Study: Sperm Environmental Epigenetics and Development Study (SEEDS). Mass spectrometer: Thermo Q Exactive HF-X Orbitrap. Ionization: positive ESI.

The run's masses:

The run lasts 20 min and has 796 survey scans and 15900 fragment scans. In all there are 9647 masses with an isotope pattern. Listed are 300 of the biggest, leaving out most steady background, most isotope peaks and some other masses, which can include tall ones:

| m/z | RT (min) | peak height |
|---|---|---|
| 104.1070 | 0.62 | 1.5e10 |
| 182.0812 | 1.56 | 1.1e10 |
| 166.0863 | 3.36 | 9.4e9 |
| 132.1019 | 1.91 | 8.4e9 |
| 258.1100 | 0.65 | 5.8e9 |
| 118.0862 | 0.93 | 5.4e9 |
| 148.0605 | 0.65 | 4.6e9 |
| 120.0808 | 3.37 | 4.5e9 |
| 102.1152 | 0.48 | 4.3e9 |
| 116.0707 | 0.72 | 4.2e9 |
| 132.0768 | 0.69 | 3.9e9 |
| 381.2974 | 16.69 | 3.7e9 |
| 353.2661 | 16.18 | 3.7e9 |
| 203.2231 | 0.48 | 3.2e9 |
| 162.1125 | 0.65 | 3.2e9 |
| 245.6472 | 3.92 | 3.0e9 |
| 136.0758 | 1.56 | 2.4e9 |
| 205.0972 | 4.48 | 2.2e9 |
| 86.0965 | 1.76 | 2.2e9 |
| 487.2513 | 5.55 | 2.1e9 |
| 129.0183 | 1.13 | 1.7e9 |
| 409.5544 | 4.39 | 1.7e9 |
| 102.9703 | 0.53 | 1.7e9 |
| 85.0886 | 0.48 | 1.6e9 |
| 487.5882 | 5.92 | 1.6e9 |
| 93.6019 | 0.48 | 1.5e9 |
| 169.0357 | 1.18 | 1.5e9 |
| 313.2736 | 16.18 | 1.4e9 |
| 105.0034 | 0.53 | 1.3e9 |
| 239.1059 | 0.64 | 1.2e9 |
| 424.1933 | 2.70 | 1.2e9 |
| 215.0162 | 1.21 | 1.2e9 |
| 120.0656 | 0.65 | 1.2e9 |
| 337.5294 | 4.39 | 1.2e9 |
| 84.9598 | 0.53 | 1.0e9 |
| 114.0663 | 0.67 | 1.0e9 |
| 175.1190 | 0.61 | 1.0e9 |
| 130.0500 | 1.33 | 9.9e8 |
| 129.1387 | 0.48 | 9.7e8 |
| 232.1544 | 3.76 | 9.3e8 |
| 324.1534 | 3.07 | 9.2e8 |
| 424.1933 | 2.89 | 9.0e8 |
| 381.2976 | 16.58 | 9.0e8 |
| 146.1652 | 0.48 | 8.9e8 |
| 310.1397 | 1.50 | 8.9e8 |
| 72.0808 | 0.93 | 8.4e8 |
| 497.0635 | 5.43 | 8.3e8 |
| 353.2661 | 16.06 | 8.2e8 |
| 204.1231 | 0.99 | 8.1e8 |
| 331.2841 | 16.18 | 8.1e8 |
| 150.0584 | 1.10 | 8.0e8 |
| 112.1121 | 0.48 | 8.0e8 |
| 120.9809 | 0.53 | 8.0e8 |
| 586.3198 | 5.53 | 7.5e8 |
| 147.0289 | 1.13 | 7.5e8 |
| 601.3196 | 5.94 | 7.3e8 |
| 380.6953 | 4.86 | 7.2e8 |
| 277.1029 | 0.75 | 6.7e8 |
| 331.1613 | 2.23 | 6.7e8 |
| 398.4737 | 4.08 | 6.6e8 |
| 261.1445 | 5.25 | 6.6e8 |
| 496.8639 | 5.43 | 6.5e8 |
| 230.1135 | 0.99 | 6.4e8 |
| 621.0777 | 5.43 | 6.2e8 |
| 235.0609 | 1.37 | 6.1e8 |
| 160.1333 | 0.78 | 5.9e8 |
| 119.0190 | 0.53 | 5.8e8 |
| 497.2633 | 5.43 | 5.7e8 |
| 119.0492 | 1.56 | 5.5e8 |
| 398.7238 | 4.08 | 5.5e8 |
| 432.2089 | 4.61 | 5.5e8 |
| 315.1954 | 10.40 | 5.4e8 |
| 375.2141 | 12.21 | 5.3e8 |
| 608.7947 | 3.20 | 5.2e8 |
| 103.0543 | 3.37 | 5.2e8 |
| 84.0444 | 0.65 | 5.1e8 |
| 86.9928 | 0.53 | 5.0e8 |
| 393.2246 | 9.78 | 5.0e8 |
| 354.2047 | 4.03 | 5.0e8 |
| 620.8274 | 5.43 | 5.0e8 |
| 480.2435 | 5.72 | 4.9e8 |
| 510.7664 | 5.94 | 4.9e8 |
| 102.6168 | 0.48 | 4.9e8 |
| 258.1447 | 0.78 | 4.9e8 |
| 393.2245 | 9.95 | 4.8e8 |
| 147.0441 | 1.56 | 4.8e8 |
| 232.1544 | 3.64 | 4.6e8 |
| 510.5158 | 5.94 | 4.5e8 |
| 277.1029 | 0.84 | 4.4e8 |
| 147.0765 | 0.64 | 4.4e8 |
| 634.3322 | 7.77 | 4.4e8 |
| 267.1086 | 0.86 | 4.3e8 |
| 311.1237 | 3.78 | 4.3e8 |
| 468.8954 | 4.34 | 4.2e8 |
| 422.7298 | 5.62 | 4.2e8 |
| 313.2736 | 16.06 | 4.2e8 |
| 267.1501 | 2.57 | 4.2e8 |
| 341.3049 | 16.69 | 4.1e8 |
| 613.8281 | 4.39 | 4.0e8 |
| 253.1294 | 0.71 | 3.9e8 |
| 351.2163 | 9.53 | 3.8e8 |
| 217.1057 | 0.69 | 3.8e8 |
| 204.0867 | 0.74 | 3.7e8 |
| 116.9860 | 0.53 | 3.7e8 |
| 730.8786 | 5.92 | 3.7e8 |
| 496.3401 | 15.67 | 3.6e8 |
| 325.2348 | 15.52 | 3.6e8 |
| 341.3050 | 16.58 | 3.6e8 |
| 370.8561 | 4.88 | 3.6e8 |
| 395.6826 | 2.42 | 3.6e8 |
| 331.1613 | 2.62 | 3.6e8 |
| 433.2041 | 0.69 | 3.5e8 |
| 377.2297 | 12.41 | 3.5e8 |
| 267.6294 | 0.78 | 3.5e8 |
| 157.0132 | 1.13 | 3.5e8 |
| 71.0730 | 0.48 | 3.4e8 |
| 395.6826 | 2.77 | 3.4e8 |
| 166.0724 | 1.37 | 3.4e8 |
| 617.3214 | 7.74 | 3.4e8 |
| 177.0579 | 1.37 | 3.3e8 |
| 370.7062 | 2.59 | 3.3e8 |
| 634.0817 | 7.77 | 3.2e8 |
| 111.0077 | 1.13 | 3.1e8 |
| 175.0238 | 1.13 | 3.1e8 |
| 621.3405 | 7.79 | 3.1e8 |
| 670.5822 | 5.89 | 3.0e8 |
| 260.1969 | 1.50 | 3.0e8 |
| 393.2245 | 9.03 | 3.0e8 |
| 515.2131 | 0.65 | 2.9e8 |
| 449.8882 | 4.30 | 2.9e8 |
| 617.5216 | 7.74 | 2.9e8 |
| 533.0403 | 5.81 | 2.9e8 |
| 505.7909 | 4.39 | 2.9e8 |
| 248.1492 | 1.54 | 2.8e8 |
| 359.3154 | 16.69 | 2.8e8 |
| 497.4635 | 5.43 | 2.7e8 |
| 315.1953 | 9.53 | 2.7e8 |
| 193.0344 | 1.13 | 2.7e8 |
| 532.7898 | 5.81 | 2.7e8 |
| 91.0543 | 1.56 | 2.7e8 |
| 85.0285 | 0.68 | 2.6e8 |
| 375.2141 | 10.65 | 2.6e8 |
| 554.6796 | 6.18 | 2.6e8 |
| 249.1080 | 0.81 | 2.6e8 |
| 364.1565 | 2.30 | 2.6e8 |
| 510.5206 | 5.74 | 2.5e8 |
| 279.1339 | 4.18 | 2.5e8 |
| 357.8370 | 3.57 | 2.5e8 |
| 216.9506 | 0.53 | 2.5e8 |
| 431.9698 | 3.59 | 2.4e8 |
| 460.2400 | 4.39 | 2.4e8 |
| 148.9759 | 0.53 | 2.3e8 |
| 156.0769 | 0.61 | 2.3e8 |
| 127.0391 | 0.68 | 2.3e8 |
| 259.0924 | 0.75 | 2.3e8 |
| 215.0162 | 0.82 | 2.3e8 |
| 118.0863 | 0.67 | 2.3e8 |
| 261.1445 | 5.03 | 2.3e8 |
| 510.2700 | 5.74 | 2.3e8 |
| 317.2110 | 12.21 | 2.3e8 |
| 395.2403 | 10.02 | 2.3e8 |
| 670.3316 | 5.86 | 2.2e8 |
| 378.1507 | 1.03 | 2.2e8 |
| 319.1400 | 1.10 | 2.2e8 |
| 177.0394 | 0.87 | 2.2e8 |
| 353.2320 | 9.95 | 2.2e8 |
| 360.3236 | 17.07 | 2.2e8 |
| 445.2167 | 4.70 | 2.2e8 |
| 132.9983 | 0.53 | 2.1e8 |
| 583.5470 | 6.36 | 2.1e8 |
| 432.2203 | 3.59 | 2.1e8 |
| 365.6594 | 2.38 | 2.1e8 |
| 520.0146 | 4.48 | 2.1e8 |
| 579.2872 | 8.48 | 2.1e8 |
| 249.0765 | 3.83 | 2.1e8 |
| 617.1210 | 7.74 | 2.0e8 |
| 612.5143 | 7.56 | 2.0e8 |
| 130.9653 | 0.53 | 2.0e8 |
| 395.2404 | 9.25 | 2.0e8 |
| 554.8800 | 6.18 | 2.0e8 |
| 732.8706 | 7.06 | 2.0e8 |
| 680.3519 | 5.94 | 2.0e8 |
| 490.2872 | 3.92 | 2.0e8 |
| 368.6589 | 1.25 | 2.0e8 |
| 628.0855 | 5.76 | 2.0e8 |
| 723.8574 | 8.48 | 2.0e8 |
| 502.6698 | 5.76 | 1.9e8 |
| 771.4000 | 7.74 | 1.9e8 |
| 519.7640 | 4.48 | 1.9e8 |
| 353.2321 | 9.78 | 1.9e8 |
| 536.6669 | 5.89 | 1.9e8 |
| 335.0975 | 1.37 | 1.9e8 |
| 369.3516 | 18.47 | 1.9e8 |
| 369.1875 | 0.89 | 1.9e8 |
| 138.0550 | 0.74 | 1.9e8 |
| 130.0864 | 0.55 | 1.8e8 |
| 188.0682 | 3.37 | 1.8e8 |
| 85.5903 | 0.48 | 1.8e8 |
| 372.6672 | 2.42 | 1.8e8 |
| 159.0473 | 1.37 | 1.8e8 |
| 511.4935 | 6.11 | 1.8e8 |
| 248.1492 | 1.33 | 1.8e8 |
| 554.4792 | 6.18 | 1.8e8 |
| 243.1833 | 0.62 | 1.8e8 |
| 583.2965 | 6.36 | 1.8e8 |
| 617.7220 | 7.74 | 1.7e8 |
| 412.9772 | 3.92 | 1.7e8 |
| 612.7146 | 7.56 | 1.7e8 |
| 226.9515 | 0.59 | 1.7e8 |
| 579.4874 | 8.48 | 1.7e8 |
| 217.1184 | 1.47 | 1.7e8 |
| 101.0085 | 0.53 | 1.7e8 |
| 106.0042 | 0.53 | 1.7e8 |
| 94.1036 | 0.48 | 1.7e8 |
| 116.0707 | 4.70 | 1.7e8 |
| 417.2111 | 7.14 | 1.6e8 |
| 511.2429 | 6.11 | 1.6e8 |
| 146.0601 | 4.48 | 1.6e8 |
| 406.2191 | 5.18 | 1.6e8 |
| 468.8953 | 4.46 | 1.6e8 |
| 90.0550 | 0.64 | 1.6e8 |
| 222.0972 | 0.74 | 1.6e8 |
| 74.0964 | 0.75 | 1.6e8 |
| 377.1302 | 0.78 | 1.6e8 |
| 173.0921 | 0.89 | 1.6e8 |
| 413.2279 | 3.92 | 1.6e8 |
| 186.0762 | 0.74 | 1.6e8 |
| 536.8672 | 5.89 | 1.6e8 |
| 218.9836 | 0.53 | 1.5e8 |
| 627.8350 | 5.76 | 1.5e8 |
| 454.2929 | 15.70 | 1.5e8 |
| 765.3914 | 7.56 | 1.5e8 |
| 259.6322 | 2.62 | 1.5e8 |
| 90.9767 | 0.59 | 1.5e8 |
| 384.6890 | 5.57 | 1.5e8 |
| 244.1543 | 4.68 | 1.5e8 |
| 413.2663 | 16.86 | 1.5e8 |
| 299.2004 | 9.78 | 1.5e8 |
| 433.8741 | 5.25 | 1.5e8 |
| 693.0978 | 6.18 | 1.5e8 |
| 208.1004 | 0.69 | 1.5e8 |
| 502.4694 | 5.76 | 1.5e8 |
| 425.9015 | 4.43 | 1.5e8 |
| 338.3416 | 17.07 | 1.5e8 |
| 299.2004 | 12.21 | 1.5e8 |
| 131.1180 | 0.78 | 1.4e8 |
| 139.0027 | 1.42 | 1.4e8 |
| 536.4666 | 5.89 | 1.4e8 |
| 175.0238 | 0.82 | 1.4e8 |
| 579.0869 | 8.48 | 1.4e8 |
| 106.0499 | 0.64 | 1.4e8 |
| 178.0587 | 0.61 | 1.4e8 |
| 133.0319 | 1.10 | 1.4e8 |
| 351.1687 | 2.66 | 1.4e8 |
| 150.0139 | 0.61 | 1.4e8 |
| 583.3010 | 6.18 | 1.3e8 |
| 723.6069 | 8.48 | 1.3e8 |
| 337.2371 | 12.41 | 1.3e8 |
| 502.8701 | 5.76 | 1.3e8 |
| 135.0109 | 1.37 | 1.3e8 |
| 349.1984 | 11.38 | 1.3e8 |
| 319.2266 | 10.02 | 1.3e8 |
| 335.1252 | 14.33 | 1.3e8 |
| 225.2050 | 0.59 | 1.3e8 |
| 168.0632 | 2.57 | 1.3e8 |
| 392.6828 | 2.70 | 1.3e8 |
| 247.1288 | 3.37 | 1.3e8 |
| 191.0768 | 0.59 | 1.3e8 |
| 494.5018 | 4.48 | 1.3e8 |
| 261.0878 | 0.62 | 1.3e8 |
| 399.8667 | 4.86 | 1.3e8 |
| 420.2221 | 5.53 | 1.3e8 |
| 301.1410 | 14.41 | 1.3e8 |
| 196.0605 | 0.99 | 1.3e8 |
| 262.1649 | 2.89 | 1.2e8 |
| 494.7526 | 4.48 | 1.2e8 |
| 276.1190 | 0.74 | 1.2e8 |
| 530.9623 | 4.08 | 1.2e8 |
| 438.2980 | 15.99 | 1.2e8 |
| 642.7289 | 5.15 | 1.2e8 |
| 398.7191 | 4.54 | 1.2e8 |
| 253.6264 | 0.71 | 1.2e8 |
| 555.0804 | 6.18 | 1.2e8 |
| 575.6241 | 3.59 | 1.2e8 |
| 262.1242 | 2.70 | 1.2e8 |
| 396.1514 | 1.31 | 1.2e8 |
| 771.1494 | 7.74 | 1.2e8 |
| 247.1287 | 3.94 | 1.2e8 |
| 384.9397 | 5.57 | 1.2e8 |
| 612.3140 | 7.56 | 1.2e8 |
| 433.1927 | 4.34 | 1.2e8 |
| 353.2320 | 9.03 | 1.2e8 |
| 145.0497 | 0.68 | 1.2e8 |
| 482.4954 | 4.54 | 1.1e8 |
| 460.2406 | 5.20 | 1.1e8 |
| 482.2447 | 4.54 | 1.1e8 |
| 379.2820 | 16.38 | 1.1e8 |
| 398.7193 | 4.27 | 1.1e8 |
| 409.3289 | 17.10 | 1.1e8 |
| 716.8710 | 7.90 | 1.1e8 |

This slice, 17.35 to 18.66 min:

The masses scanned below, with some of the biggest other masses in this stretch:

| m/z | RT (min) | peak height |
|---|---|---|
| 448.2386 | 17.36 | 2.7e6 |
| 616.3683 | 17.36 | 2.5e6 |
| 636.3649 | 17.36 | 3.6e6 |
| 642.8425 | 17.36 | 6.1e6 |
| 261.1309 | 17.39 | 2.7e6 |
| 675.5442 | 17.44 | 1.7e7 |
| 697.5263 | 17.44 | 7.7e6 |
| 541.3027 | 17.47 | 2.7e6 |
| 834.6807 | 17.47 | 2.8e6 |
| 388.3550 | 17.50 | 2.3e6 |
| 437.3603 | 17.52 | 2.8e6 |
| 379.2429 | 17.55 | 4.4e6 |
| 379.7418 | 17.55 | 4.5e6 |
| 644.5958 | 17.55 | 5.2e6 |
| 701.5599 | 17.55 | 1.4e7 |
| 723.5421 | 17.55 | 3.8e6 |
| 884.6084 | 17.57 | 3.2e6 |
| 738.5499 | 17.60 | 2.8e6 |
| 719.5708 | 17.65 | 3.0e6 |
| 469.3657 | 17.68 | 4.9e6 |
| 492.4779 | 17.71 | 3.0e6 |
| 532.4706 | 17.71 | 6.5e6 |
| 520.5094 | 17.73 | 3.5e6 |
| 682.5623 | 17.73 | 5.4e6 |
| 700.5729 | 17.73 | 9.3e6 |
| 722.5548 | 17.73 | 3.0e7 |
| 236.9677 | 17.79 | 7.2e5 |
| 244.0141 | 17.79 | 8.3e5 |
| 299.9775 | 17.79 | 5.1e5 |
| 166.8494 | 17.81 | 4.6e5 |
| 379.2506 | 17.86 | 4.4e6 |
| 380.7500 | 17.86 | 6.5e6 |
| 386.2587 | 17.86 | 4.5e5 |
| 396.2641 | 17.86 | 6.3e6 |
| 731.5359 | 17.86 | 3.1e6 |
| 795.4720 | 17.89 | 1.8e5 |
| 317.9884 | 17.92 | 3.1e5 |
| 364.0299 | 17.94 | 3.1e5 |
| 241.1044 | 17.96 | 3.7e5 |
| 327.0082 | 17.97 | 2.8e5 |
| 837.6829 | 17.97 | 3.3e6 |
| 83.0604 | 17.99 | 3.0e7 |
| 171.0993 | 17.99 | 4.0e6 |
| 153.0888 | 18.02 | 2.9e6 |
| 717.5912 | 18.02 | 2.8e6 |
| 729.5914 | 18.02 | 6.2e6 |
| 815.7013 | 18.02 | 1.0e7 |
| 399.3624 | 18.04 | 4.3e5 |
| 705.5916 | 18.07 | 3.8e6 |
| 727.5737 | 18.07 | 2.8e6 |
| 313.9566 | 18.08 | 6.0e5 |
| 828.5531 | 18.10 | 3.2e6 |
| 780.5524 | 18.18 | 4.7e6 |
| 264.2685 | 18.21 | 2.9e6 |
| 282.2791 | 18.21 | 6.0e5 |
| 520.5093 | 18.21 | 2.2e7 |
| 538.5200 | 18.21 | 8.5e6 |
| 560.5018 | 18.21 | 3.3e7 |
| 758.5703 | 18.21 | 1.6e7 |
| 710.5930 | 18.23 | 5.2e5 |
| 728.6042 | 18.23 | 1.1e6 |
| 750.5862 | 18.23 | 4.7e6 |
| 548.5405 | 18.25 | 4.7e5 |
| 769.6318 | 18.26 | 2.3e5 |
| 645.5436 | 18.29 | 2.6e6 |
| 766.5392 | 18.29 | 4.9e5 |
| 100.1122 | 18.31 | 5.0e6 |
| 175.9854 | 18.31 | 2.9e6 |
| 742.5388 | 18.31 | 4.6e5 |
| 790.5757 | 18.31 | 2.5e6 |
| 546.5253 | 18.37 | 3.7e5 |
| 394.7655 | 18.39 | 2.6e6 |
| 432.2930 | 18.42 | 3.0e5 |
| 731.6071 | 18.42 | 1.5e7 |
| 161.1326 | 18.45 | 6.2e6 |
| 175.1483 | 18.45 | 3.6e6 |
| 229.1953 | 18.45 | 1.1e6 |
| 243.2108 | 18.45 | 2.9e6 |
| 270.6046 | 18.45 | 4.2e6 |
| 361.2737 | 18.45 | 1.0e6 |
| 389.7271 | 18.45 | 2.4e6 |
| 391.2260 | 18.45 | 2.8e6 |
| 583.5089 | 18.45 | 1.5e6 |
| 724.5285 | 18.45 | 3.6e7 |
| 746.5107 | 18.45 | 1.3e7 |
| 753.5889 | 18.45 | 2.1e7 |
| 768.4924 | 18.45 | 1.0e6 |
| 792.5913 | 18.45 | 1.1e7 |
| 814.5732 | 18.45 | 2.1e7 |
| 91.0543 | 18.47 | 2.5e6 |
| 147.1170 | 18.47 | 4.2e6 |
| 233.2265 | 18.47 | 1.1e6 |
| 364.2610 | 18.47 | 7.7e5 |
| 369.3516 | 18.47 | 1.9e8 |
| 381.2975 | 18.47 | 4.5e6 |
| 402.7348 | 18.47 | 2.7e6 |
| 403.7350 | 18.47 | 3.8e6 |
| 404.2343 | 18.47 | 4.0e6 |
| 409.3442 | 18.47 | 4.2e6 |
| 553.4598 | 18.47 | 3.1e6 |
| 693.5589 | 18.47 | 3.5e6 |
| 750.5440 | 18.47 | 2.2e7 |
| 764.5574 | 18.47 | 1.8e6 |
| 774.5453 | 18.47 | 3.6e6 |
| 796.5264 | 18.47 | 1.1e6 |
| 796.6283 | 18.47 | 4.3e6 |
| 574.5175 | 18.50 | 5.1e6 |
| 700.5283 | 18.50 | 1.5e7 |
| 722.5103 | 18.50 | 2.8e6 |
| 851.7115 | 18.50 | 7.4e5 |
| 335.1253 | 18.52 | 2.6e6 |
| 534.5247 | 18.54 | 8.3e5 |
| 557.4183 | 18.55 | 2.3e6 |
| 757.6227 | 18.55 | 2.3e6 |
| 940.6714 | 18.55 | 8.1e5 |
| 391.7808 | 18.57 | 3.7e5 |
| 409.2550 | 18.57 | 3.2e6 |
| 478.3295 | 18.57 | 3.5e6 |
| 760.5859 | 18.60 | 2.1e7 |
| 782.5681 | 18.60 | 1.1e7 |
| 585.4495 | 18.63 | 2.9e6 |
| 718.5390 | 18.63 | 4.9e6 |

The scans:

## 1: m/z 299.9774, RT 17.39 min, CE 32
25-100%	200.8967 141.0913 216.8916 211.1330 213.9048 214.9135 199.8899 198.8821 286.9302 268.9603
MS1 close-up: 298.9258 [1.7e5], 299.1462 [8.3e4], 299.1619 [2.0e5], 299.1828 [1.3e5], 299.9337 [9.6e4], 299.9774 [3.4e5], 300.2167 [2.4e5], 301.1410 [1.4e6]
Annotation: Likely inorganic or metal-containing ion.

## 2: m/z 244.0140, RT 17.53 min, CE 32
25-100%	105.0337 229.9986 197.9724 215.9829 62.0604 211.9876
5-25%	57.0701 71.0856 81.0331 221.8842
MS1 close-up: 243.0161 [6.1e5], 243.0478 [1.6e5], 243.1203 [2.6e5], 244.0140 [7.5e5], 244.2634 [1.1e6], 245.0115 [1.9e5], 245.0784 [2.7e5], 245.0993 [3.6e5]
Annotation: Neutral losses: C2H4 to 215.9829, C2H6O to 197.9724. Small ions: 62.0604 C2H8NO+. Formula: undetermined. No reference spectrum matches. The spectrum may be mixed.

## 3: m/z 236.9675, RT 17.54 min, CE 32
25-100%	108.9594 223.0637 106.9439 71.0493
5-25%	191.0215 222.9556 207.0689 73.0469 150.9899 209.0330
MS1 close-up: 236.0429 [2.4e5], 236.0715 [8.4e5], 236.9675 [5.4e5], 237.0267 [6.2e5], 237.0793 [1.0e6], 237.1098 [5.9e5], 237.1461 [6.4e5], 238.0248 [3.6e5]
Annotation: Reads as iron adduct ion (FeC4H6N4O3Na+). The spectrum may be mixed.

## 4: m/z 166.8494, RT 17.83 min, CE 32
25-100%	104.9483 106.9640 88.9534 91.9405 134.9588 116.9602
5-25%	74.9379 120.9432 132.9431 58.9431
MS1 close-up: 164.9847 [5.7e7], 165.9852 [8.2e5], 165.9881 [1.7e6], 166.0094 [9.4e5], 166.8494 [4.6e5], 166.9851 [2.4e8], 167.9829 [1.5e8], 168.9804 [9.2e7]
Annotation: Likely inorganic or metal-containing ion. The spectrum may be mixed.

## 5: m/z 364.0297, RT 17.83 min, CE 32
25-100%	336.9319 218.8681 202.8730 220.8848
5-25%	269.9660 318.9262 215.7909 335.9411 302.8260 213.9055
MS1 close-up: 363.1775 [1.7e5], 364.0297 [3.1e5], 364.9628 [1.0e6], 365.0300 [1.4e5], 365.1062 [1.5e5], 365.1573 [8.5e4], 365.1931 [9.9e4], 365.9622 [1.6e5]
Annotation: Likely inorganic or metal-containing ion.

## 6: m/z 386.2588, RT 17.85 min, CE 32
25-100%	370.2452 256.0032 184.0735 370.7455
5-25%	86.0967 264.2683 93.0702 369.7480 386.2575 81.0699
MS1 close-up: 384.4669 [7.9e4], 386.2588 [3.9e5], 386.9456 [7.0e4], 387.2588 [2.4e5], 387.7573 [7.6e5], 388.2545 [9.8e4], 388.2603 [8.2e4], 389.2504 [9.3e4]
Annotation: Small ions: 93.0702 C7H9+, 86.0967 C5H12N+, 81.0699 C6H9+. Formula: undetermined. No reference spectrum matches.

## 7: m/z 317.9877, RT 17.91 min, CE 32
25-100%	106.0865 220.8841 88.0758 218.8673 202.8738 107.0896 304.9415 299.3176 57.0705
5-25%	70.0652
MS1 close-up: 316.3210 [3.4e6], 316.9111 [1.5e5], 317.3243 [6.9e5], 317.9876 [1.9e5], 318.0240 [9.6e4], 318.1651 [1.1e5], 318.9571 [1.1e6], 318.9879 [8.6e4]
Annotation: Likely inorganic or metal-containing ion. The spectrum may be mixed.

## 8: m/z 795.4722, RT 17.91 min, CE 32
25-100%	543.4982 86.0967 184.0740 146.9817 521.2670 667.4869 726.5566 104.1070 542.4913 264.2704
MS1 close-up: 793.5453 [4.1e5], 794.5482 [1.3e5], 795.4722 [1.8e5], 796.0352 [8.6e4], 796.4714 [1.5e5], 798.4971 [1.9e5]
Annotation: Small ions: 104.1070 C5H14NO+, 86.0967 C5H12N+. Formula: undetermined. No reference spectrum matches.

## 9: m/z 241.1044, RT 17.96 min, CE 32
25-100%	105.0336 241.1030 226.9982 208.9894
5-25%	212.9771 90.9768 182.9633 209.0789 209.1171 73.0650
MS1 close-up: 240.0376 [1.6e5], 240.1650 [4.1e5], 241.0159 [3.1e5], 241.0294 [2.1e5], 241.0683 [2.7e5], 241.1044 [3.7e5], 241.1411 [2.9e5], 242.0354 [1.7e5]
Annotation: Small ions: 73.0650 C4H9O+. Formula: undetermined. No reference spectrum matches. The spectrum may be mixed.

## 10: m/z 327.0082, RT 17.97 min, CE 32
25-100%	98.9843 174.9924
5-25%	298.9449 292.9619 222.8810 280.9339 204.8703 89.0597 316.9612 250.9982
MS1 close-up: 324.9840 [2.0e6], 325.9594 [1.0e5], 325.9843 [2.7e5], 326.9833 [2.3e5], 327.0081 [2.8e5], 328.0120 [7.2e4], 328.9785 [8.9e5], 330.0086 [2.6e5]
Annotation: Tentative composition C9H19Cl3O4P+. This spectrum alone may not be enough to confirm it.

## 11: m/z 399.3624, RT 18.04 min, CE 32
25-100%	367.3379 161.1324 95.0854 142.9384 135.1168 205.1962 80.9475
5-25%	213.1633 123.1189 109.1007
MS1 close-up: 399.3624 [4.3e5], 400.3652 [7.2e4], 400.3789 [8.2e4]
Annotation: Tentative composition C28H47O+.

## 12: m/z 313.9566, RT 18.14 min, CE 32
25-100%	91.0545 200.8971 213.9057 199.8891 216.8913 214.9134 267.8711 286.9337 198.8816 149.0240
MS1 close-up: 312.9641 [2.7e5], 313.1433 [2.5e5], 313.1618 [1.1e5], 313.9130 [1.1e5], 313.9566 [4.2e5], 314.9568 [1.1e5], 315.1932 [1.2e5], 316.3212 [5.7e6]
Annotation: Likely inorganic or metal-containing ion.

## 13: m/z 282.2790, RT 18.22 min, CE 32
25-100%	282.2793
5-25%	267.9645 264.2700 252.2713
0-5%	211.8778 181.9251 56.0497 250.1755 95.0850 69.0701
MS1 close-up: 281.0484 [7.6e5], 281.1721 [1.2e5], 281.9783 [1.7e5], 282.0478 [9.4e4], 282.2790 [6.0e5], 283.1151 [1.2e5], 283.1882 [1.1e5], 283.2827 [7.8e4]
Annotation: Ion formula C18H36NO+; adduct and structure open. May be an in-source fragment.

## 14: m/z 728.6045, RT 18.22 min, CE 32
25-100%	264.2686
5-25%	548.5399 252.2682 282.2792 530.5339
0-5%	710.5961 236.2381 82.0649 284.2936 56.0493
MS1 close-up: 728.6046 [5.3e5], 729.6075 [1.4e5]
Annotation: [M+H]+ of HexCer 18:1;O2/18:0, C42H81NO8 (rule-based lipid annotation).
Peak formulas, by exact mass:
- 252.2682 C17H34N+
- 264.2686 C18H34N+
- 282.2792 C18H36NO+
- 548.5399 C36H70NO2+
- 710.5961 C42H80NO7+ (H2O lost)

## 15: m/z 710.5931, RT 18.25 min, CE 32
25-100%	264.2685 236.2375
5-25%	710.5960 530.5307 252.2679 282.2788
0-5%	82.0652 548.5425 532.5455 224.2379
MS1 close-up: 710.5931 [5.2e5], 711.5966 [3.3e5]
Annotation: Elutes with scan 14, and together they fit one molecule, C42H81NO8, as [M+H]+ there and [M+H-H2O]+ here. That would make the ion C42H80NO7+.
Peak formulas, by exact mass:
- 82.0652 C5H8N+
- 236.2375 C16H30N+
- 252.2679 C17H34N+
- 264.2685 C18H34N+
- 282.2788 C18H36NO+
- 530.5307 C36H68NO+
- 532.5455 C36H70NO+
- 548.5425 C36H70NO2+
- 710.5960 precursor

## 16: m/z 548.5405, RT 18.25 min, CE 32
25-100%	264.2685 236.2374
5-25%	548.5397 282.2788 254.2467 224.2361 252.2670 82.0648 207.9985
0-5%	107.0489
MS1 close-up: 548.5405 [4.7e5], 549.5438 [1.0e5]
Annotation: ceramide; Cer 36:1;O2; C36H71NO3; [M+H-H2O]+.
Peak formulas, by exact mass:
- 82.0648 C5H8N+
- 107.0489 C7H7O+
- 236.2374 C16H30N+
- 264.2685 C18H34N+
- 282.2788 C18H36NO+
- 548.5397 precursor

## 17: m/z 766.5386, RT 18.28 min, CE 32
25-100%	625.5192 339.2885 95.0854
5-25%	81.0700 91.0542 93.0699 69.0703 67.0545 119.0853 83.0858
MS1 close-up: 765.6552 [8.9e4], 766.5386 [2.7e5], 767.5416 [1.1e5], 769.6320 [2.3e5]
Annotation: Ion formula C43H77NO8P+; adduct and structure open. Class: Glycerophospholipids.
Peak formulas, by exact mass:
- 67.0545 C5H7+
- 69.0703 C5H9+
- 81.0700 C6H9+
- 83.0858 C6H11+
- 91.0542 C7H7+
- 93.0699 C7H9+
- 95.0854 C7H11+
- 119.0853 C9H11+
- 339.2885 C21H39O3+
- 625.5192 C41H69O4+

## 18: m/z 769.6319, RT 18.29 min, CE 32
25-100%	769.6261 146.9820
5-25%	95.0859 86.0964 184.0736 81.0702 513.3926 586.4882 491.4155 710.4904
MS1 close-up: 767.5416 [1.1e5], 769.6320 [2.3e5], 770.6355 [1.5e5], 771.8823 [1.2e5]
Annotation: Small ions: 95.0859 C7H11+, 86.0964 C5H12N+, 81.0702 C6H9+. Formula: undetermined. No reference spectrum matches.

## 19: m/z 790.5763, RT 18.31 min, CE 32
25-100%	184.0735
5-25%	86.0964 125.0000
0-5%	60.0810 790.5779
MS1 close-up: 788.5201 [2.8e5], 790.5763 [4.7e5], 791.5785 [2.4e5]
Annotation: [M+H]+ of PC O-38:7, C46H80NO7P.
Peak formulas, by exact mass:
- 86.0964 C5H12N+
- 125.0000 C2H6O4P+
- 184.0735 C5H15NO4P+
- 790.5779 precursor

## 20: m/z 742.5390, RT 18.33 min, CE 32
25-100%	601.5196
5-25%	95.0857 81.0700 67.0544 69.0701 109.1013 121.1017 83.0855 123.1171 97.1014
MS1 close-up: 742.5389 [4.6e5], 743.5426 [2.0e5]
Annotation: Ion formula C41H77NO8P+; adduct and structure open. Class: Glycerophospholipids.
Peak formulas, by exact mass:
- 67.0544 C5H7+
- 69.0701 C5H9+
- 81.0700 C6H9+
- 83.0855 C6H11+
- 95.0857 C7H11+
- 97.1014 C7H13+
- 109.1013 C8H13+
- 121.1017 C9H13+
- 123.1171 C9H15+
- 601.5196 C39H69O4+

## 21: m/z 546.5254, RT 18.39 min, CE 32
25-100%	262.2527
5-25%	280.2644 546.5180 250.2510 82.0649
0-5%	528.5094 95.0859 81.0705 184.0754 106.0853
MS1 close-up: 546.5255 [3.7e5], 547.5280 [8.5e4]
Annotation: Tentatively the lipid Cer 36:2;O2 (C36H69NO3, [M+H-H2O]+).
Peak formulas, by exact mass:
- 82.0649 C5H8N+
- 262.2527 C18H32N+
- 280.2644 C18H34NO+

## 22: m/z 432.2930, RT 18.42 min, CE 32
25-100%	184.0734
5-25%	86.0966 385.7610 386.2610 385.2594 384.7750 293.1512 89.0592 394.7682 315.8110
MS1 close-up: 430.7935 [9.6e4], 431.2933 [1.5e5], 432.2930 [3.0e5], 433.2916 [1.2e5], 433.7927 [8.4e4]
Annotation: Small ions: 89.0592 C4H9O2+, 86.0966 C5H12N+. Formula: undetermined. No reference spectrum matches.

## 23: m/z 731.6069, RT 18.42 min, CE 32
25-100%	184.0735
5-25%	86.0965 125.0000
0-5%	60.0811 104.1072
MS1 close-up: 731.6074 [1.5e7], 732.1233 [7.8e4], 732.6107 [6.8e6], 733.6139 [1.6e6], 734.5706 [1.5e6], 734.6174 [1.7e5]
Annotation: Lipid: SM 36:1;O2 (C41H83N2O6P, [M+H]+).
Peak formulas, by exact mass:
- 86.0965 C5H12N+
- 125.0000 C2H6O4P+
- 184.0735 C5H15NO4P+

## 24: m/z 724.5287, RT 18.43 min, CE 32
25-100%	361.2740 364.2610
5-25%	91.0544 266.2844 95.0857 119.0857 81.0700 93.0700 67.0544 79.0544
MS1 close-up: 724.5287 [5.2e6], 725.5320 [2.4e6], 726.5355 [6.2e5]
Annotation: Ion formula C41H75NO7P+; adduct and structure open. Class: Glycerophospholipids.
Peak formulas, by exact mass:
- 67.0544 C5H7+
- 79.0544 C6H7+
- 81.0700 C6H9+
- 91.0544 C7H7+
- 93.0700 C7H9+
- 95.0857 C7H11+
- 119.0857 C9H11+
- 266.2844 C18H36N+
- 361.2740 C23H37O3+
- 364.2610 C18H39NO4P+

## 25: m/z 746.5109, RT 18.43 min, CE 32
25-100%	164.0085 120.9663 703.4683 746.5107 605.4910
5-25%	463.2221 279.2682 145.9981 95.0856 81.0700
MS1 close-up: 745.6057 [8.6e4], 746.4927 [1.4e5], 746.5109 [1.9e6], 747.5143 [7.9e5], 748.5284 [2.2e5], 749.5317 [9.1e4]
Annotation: Comes out with scan 24, and together they fit one molecule, C41H74NO7P, as [M+H]+ there and [M+Na]+ here. So this ion is probably C41H74NNaO7P+.
Peak formulas, by exact mass:
- 81.0700 C6H9+
- 95.0856 C7H11+
- 145.9981 C2H6NNaO3P+
- 164.0085 C2H8NNaO4P+
- 279.2682 C19H35O+
- 463.2221 C23H37NaO6P+
- 605.4910 C39H66NaO3+
- 703.4683 C39H69NaO7P+ (C2H5N lost)
- 746.5107 precursor

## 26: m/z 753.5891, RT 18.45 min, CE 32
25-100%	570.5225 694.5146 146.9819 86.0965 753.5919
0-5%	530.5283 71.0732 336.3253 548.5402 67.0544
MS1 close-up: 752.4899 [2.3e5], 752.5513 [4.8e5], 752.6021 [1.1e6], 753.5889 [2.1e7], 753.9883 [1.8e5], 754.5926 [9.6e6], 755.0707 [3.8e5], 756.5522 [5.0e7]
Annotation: Elutes with scan 23, and the two masses fit one molecule, C41H83N2O6P, as [M+H]+ there and [M+Na]+ here. So this ion is probably C41H83N2NaO6P+.
Peak formulas, by exact mass:
- 86.0965 C5H12N+
- 146.9819 C2H5NaO4P+
- 570.5225 C36H69NNaO2+
- 694.5146 C38H74NNaO6P+ (C3H9N lost)
- 753.5919 precursor

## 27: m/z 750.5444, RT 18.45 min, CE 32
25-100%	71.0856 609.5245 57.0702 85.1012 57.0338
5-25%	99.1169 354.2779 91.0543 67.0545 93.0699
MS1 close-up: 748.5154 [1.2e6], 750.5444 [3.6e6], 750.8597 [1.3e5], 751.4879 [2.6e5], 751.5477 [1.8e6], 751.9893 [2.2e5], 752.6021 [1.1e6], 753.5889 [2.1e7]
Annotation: Ion formula C43H77NO7P+; adduct and structure open. Class: Glycerophospholipids.
Peak formulas, by exact mass:
- 57.0338 C3H5O+
- 57.0702 C4H9+
- 67.0545 C5H7+
- 71.0856 C5H11+
- 85.1012 C6H13+
- 91.0543 C7H7+
- 93.0699 C7H9+
- 99.1169 C7H15+
- 354.2779 C17H41NO4P+
- 609.5245 C41H69O3+

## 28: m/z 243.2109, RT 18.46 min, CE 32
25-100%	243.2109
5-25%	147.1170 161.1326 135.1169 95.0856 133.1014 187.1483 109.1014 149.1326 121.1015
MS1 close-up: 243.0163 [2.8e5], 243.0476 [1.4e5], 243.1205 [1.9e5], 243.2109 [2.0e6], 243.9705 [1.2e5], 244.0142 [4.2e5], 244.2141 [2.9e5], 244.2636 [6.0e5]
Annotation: Ion formula C18H27+; adduct and structure open.
Peak formulas, by exact mass:
- 95.0856 C7H11+
- 109.1014 C8H13+
- 121.1015 C9H13+
- 133.1014 C10H13+
- 135.1169 C10H15+
- 147.1170 C11H15+ (C7H12 lost)
- 149.1326 C11H17+ (C7H10 lost)
- 161.1326 C12H17+ (C6H10 lost)
- 187.1483 C14H19+ (C4H8 lost)
- 243.2109 precursor

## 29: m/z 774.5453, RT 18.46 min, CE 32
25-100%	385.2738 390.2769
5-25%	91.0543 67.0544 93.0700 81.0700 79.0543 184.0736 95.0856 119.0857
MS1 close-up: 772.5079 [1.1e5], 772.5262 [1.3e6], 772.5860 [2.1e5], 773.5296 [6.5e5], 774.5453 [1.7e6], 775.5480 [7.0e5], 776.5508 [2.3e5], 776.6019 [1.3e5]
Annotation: Ion formula C45H77NO7P+; adduct and structure open. Class: Glycerophospholipids.
Peak formulas, by exact mass:
- 67.0544 C5H7+
- 79.0543 C6H7+
- 81.0700 C6H9+
- 91.0543 C7H7+
- 93.0700 C7H9+
- 95.0856 C7H11+
- 119.0857 C9H11+
- 184.0736 C5H15NO4P+
- 385.2738 C25H37O3+
- 390.2769 C20H41NO4P+

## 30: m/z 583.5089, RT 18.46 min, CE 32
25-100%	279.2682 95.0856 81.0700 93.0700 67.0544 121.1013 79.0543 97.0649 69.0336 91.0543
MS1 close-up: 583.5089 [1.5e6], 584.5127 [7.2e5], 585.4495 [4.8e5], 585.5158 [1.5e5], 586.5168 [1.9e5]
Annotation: Tentative composition C39H67O3+. This ion alone may not settle the call.
Peak formulas, by exact mass:
- 67.0544 C5H7+
- 69.0336 C4H5O+
- 79.0543 C6H7+
- 81.0700 C6H9+
- 91.0543 C7H7+
- 93.0700 C7H9+
- 95.0856 C7H11+
- 97.0649 C6H9O+
- 121.1013 C9H13+
- 279.2682 C19H35O+

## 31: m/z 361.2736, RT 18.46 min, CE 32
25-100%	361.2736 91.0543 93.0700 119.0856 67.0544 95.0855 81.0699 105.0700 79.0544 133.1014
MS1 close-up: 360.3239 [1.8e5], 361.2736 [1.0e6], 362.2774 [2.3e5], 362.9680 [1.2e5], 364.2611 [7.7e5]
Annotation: Comes out with scan 24, which has this ion among its fragments, so it may be a piece broken off in the ion source. Without that clue: Ion formula C23H37O3+; adduct and structure open. May be an in-source fragment.
Peak formulas, by exact mass:
- 67.0544 C5H7+
- 79.0544 C6H7+
- 81.0699 C6H9+
- 91.0543 C7H7+
- 93.0700 C7H9+
- 95.0855 C7H11+
- 105.0700 C8H9+
- 119.0856 C9H11+
- 133.1014 C10H13+
- 361.2736 precursor

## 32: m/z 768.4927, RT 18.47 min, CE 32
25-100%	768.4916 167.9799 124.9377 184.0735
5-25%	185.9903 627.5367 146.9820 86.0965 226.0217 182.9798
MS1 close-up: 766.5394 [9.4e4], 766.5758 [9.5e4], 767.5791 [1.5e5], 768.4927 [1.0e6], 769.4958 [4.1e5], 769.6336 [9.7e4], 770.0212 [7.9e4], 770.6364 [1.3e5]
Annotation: Elutes with scan 24, and together they fit one molecule, C41H74NO7P, as [M+H]+ there and [M+2Na-H]+ here. Without that clue: Small ions: 86.0965 C5H12N+. Formula: undetermined. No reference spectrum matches.

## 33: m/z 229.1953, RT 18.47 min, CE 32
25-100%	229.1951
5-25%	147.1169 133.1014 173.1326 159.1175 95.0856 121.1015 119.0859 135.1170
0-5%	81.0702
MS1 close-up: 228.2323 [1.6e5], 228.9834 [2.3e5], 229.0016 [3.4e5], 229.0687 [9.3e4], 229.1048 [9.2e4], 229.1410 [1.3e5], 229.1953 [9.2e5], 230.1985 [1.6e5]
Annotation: Ion formula C17H25+; adduct and structure open.
Peak formulas, by exact mass:
- 81.0702 C6H9+
- 95.0856 C7H11+
- 119.0859 C9H11+
- 121.1015 C9H13+
- 133.1014 C10H13+ (C7H12 lost)
- 135.1170 C10H15+ (C7H10 lost)
- 147.1169 C11H15+ (C6H10 lost)
- 159.1175 C12H15+ (C5H10 lost)
- 173.1326 C13H17+ (C4H8 lost)
- 229.1951 precursor

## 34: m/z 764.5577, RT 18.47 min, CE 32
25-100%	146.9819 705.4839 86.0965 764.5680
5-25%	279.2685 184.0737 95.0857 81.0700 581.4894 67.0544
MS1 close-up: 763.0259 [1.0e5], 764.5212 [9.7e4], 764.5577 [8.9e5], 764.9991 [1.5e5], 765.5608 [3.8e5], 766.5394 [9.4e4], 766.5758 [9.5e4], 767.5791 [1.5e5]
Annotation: Ion formula C42H80NNaO7P+; adduct and structure open. Class: Glycerophospholipids.
Peak formulas, by exact mass:
- 67.0544 C5H7+
- 81.0700 C6H9+
- 86.0965 C5H12N+
- 95.0857 C7H11+
- 146.9819 C2H5NaO4P+
- 279.2685 C19H35O+
- 705.4839 C39H71NaO7P+ (C3H9N lost)

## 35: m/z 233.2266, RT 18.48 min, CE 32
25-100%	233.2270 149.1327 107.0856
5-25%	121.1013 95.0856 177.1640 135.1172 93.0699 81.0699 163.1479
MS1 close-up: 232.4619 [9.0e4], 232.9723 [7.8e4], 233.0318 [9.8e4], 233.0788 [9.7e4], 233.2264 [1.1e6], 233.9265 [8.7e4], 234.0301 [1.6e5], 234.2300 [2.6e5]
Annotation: Ion formula C17H29+; adduct and structure open.
Peak formulas, by exact mass:
- 81.0699 C6H9+
- 93.0699 C7H9+
- 95.0856 C7H11+
- 107.0856 C8H11+
- 121.1013 C9H13+
- 135.1172 C10H15+ (C7H14 lost)
- 149.1327 C11H17+ (C6H12 lost)
- 163.1479 C12H19+ (C5H10 lost)
- 177.1640 C13H21+ (C4H8 lost)
- 233.2270 precursor

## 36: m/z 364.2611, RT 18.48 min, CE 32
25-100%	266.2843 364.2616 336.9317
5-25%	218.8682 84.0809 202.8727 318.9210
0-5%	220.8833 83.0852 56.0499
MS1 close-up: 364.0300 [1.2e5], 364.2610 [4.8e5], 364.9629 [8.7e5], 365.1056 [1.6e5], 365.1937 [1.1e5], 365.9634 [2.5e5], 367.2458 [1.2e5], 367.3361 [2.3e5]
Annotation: Elutes with scan 24, which has this ion among its fragments, so it may be a piece formed before the scan. From this scan alone: Tentative composition C18H39NO4P+. May be an in-source fragment. The spectrum may be mixed.
Peak formulas, by exact mass:
- 84.0809 C5H10N+
- 266.2843 C18H36N+ (H3PO4 lost)
- 364.2616 precursor

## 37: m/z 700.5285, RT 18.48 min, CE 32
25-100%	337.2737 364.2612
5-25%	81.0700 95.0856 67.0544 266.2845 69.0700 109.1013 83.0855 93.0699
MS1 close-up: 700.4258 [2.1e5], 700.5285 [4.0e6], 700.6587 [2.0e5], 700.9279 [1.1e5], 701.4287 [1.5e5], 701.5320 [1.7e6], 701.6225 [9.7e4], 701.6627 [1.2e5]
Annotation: Ion formula C39H75NO7P+; adduct and structure open. Class: Glycerophospholipids.
Peak formulas, by exact mass:
- 67.0544 C5H7+
- 69.0700 C5H9+
- 81.0700 C6H9+
- 83.0855 C6H11+
- 93.0699 C7H9+
- 95.0856 C7H11+
- 109.1013 C8H13+
- 266.2845 C18H36N+
- 337.2737 C21H37O3+
- 364.2612 C18H39NO4P+

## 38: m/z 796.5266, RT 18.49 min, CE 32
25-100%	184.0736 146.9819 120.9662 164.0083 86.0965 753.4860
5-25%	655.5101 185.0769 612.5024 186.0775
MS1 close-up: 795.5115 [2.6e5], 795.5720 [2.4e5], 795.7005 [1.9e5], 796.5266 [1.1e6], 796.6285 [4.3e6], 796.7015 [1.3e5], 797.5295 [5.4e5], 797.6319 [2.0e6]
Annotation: Ion formula C45H76NNaO7P+; adduct and structure open. Class: Glycerophospholipids. This ion alone may not settle the call.
Peak formulas, by exact mass:
- 86.0965 C5H12N+
- 146.9819 C2H5NaO4P+
- 164.0083 C2H8NNaO4P+
- 655.5101 C41H70NO3P+•
- 753.4860 C43H71NaO7P+ (C2H5N lost)

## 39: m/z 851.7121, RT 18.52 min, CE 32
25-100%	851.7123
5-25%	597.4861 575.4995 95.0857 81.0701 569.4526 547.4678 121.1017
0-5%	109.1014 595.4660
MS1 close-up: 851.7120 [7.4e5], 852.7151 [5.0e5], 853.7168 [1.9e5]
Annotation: Small ions: 121.1017 C9H13+, 109.1014 C8H13+, 95.0857 C7H11+, 81.0701 C6H9+. Formula: undetermined. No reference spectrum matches.

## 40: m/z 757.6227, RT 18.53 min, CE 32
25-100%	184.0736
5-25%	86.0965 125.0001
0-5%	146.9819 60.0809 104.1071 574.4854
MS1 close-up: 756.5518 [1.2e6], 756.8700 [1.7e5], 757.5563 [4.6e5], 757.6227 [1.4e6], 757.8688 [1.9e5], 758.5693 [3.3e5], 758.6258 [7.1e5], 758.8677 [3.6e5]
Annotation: [M+H]+ of SM 38:2;O2, C43H85N2O6P.
Peak formulas, by exact mass:
- 86.0965 C5H12N+
- 125.0001 C2H6O4P+
- 184.0736 C5H15NO4P+

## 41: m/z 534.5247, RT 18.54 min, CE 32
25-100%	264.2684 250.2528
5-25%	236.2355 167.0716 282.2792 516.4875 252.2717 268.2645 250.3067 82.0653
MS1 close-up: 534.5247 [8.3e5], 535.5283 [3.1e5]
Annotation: [M+H-H2O]+ of Cer 35:1;O2, C35H69NO3 (rule-based lipid annotation). Sum composition; the individual chains are not resolved.
Peak formulas, by exact mass:
- 82.0653 C5H8N+
- 250.2528 C17H32N+
- 264.2684 C18H34N+
- 268.2645 C17H34NO+
- 282.2792 C18H36NO+

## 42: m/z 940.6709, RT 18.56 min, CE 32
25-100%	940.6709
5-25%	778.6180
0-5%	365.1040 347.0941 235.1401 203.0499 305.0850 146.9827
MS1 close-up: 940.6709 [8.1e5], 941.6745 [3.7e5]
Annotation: [M+Na]+ of Hex2Cer 38:1;O2, C50H95NO13.

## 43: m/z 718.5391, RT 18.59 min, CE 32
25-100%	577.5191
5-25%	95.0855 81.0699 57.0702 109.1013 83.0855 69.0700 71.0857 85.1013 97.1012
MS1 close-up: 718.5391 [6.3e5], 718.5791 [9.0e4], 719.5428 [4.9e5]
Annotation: Lipid: PE 34:1 (C39H76NO8P, [M+H]+).
Peak formulas, by exact mass:
- 57.0702 C4H9+
- 69.0700 C5H9+
- 71.0857 C5H11+
- 81.0699 C6H9+
- 83.0855 C6H11+
- 85.1013 C6H13+
- 95.0855 C7H11+
- 97.1012 C7H13+
- 109.1013 C8H13+
- 577.5191 C37H69O4+

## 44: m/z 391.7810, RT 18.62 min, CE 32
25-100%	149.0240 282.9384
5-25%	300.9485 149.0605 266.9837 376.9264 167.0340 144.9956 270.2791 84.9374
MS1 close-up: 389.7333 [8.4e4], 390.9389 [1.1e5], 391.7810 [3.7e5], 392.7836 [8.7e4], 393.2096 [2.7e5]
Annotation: Formula: undetermined. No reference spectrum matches.

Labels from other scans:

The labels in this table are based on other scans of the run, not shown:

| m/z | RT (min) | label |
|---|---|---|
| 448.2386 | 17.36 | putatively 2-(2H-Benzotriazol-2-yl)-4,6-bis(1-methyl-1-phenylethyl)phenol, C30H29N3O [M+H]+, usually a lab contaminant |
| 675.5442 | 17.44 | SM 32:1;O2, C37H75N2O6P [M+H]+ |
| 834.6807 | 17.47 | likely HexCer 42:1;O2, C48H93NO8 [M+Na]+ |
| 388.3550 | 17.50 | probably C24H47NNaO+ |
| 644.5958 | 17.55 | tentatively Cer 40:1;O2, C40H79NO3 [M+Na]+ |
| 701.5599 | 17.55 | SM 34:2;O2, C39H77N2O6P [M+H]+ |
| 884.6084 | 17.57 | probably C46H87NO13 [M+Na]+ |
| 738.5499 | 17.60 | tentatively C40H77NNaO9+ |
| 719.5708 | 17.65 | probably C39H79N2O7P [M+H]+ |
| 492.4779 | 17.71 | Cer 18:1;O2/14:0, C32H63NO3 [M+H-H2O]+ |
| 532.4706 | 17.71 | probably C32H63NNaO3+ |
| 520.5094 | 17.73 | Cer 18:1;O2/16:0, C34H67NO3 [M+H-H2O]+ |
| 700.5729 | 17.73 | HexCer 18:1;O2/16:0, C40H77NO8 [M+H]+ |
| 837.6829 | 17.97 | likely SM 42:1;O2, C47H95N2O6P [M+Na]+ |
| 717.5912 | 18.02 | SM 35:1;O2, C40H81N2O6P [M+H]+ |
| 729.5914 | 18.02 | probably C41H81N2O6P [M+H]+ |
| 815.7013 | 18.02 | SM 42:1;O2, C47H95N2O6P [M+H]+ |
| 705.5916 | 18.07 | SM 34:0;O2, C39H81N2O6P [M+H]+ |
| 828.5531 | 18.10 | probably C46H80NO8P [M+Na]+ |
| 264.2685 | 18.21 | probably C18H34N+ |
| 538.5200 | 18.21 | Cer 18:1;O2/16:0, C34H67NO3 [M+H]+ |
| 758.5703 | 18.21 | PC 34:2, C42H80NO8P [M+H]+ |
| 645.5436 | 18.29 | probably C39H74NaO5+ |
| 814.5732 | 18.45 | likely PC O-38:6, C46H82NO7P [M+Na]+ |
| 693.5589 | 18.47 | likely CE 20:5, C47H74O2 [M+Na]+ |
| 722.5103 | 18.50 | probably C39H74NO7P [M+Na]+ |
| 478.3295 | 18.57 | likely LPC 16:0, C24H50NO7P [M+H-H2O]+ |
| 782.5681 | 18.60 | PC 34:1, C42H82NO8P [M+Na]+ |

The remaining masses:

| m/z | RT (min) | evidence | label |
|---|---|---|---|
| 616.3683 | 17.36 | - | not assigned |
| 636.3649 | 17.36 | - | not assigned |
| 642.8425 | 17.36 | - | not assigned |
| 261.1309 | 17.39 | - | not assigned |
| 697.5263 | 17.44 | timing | probably [M+Na]+ of the molecule that gives 675.5442 (SM 32:1;O2) |
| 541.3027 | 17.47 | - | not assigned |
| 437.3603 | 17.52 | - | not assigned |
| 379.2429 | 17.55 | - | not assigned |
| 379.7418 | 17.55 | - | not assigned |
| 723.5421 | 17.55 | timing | probably [M+Na]+ of the molecule that gives 701.5599 (SM 34:2;O2) |
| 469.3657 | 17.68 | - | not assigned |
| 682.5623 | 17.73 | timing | probably [M+H-H2O]+ of the molecule that gives 700.5729 (HexCer 18:1;O2/16:0) |
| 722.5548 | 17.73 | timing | probably [M+Na]+ of the molecule that gives 700.5729 (HexCer 18:1;O2/16:0) |
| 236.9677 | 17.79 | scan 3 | probably an iron adduct ion |
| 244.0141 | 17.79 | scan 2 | not assigned |
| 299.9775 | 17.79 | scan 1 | probably an inorganic or metal-containing ion |
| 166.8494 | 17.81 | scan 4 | probably an inorganic or metal-containing ion |
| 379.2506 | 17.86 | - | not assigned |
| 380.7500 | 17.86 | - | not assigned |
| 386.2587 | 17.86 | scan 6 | not assigned |
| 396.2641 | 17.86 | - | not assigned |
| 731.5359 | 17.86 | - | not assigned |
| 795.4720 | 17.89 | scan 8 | not assigned |
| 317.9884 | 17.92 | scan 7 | probably an inorganic or metal-containing ion |
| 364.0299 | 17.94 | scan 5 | probably an inorganic or metal-containing ion |
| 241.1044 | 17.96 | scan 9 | not assigned |
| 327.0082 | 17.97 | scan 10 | tentatively C9H19Cl3O4P+ |
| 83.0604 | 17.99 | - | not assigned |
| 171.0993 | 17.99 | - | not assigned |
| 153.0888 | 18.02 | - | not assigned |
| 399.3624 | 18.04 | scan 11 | tentatively C28H47O+ |
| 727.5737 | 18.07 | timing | probably [M+Na]+ of the molecule that gives 705.5916 (SM 34:0;O2) |
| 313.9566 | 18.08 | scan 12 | probably an inorganic or metal-containing ion |
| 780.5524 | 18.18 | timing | probably [M+Na]+ of the molecule that gives 758.5703 (PC 34:2) |
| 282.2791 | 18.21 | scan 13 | probably C18H36NO+ |
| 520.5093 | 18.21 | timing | probably [M+H-H2O]+ of the molecule that gives 538.5200 (Cer 18:1;O2/16:0) |
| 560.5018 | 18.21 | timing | probably [M+Na]+ of the molecule that gives 538.5200 (Cer 18:1;O2/16:0) |
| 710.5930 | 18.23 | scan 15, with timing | probably [M+H-H2O]+ of the molecule that gives 728.6042 (HexCer 18:1;O2/18:0) |
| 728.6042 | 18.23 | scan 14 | HexCer 18:1;O2/18:0, C42H81NO8 [M+H]+ |
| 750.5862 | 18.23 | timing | probably [M+Na]+ of the molecule that gives 728.6042 (HexCer 18:1;O2/18:0) |
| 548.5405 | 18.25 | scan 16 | Cer 36:1;O2, C36H71NO3 [M+H-H2O]+ |
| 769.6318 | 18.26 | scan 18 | not assigned |
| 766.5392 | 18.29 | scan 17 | C43H77NO8P+ |
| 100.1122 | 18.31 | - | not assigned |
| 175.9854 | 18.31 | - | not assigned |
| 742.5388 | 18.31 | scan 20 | C41H77NO8P+ |
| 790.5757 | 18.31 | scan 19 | PC O-38:7, C46H80NO7P [M+H]+ |
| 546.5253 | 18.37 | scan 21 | tentatively Cer 36:2;O2, C36H69NO3 [M+H-H2O]+ |
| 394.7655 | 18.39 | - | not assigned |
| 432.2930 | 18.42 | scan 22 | not assigned |
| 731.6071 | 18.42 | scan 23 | SM 36:1;O2, C41H83N2O6P [M+H]+ |
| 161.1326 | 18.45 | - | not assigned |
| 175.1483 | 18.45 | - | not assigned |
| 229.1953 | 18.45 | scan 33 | C17H25+ |
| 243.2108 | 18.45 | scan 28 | C18H27+ |
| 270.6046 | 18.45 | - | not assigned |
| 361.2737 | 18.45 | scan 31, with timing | C23H37O3+, probably an in-source fragment of the molecule that gives 724.5285 (C41H74NO7P) |
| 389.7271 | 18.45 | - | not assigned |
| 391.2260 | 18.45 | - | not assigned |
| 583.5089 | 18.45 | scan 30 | tentatively C39H67O3+ |
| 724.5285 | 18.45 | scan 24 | C41H75NO7P+, which with 746.5107, 768.4924, 91.0543, 361.2737 and 364.2610 fits [M+H]+ of C41H74NO7P |
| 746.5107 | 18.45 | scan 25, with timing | probably [M+Na]+ of the molecule that gives 724.5285 (C41H74NO7P) |
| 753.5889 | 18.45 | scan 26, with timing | probably [M+Na]+ of the molecule that gives 731.6071 (SM 36:1;O2) |
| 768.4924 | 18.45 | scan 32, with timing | probably [M+2Na-H]+ of the molecule that gives 724.5285 (C41H74NO7P) |
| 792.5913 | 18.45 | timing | probably [M+H]+ of the molecule that gives 814.5732 (likely PC O-38:6) |
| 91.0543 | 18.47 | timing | probably an in-source fragment of the molecule that gives 724.5285 (C41H74NO7P) |
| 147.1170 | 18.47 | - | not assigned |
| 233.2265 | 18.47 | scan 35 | C17H29+ |
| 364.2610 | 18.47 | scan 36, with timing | C18H39NO4P+, probably an in-source fragment of the molecule that gives 724.5285 (C41H74NO7P) |
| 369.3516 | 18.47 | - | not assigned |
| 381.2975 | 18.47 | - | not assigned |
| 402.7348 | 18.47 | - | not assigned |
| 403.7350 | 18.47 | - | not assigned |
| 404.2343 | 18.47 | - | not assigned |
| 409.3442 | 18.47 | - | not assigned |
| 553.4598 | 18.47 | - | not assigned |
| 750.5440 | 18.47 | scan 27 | C43H77NO7P+ |
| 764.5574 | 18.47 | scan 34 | C42H80NNaO7P+ |
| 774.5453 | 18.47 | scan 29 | C45H77NO7P+ |
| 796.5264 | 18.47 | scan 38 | probably C45H76NNaO7P+ |
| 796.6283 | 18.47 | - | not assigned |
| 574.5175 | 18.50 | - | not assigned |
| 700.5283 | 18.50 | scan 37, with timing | probably [M+H]+ of the molecule that gives 722.5103 (C39H74NO7P) |
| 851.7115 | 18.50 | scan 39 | not assigned |
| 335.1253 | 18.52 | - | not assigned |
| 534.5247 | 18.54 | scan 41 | Cer 35:1;O2, C35H69NO3 [M+H-H2O]+ |
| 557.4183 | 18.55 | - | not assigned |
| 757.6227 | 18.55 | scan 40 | SM 38:2;O2, C43H85N2O6P [M+H]+ |
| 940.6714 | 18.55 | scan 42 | likely Hex2Cer 38:1;O2, C50H95NO13 [M+Na]+ |
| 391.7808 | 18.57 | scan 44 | not assigned |
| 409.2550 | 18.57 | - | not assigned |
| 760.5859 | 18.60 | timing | probably [M+H]+ of the molecule that gives 782.5681 (PC 34:1) |
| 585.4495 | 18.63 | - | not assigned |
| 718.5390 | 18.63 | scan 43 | PE 34:1, C39H76NO8P [M+H]+ |

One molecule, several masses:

- At 17.44 min, 2 masses probably come from one molecule, SM 32:1;O2 (C37H75N2O6P): 675.5442 [M+H]+ and 697.5263 [M+Na]+.
- At 17.55 min, 2 masses probably come from one molecule, SM 34:2;O2 (C39H77N2O6P): 701.5599 [M+H]+ and 723.5421 [M+Na]+.
- At 17.73 min, 3 masses probably come from one molecule, HexCer 18:1;O2/16:0 (C40H77NO8): 700.5729 [M+H]+, 722.5548 [M+Na]+ and 682.5623 [M+H-H2O]+.
- At 18.07 min, 2 masses probably come from one molecule, SM 34:0;O2 (C39H81N2O6P): 705.5916 [M+H]+ and 727.5737 [M+Na]+.
- At 18.21 min, 2 masses probably come from one molecule, PC 34:2 (C42H80NO8P): 758.5703 [M+H]+ and 780.5524 [M+Na]+.
- At 18.21 min, 3 masses probably come from one molecule, Cer 18:1;O2/16:0 (C34H67NO3): 538.5200 [M+H]+, 560.5018 [M+Na]+ and 520.5093 [M+H-H2O]+.
- At 18.23 min, 3 masses probably come from one molecule, HexCer 18:1;O2/18:0 (C42H81NO8): 728.6042 [M+H]+, 750.5862 [M+Na]+ and 710.5930 [M+H-H2O]+.
- At 18.42 min, 2 masses probably come from one molecule, SM 36:1;O2 (C41H83N2O6P): 731.6071 [M+H]+ and 753.5889 [M+Na]+.
- At 18.45 min, 2 masses probably come from one molecule, likely PC O-38:6 (C46H82NO7P): 814.5732 [M+Na]+ and 792.5913 [M+H]+.
- At 18.45 min, 6 masses probably come from one molecule, C41H74NO7P: 724.5285 [M+H]+, 746.5107 [M+Na]+, 768.4924 [M+2Na-H]+, 91.0543 fragment, 361.2737 fragment and 364.2610 fragment.
- At 18.50 min, 2 masses probably come from one molecule, C39H74NO7P: 722.5103 [M+Na]+ and 700.5283 [M+H]+.
- At 18.60 min, 2 masses probably come from one molecule, PC 34:1 (C42H82NO8P): 782.5681 [M+Na]+ and 760.5859 [M+H]+.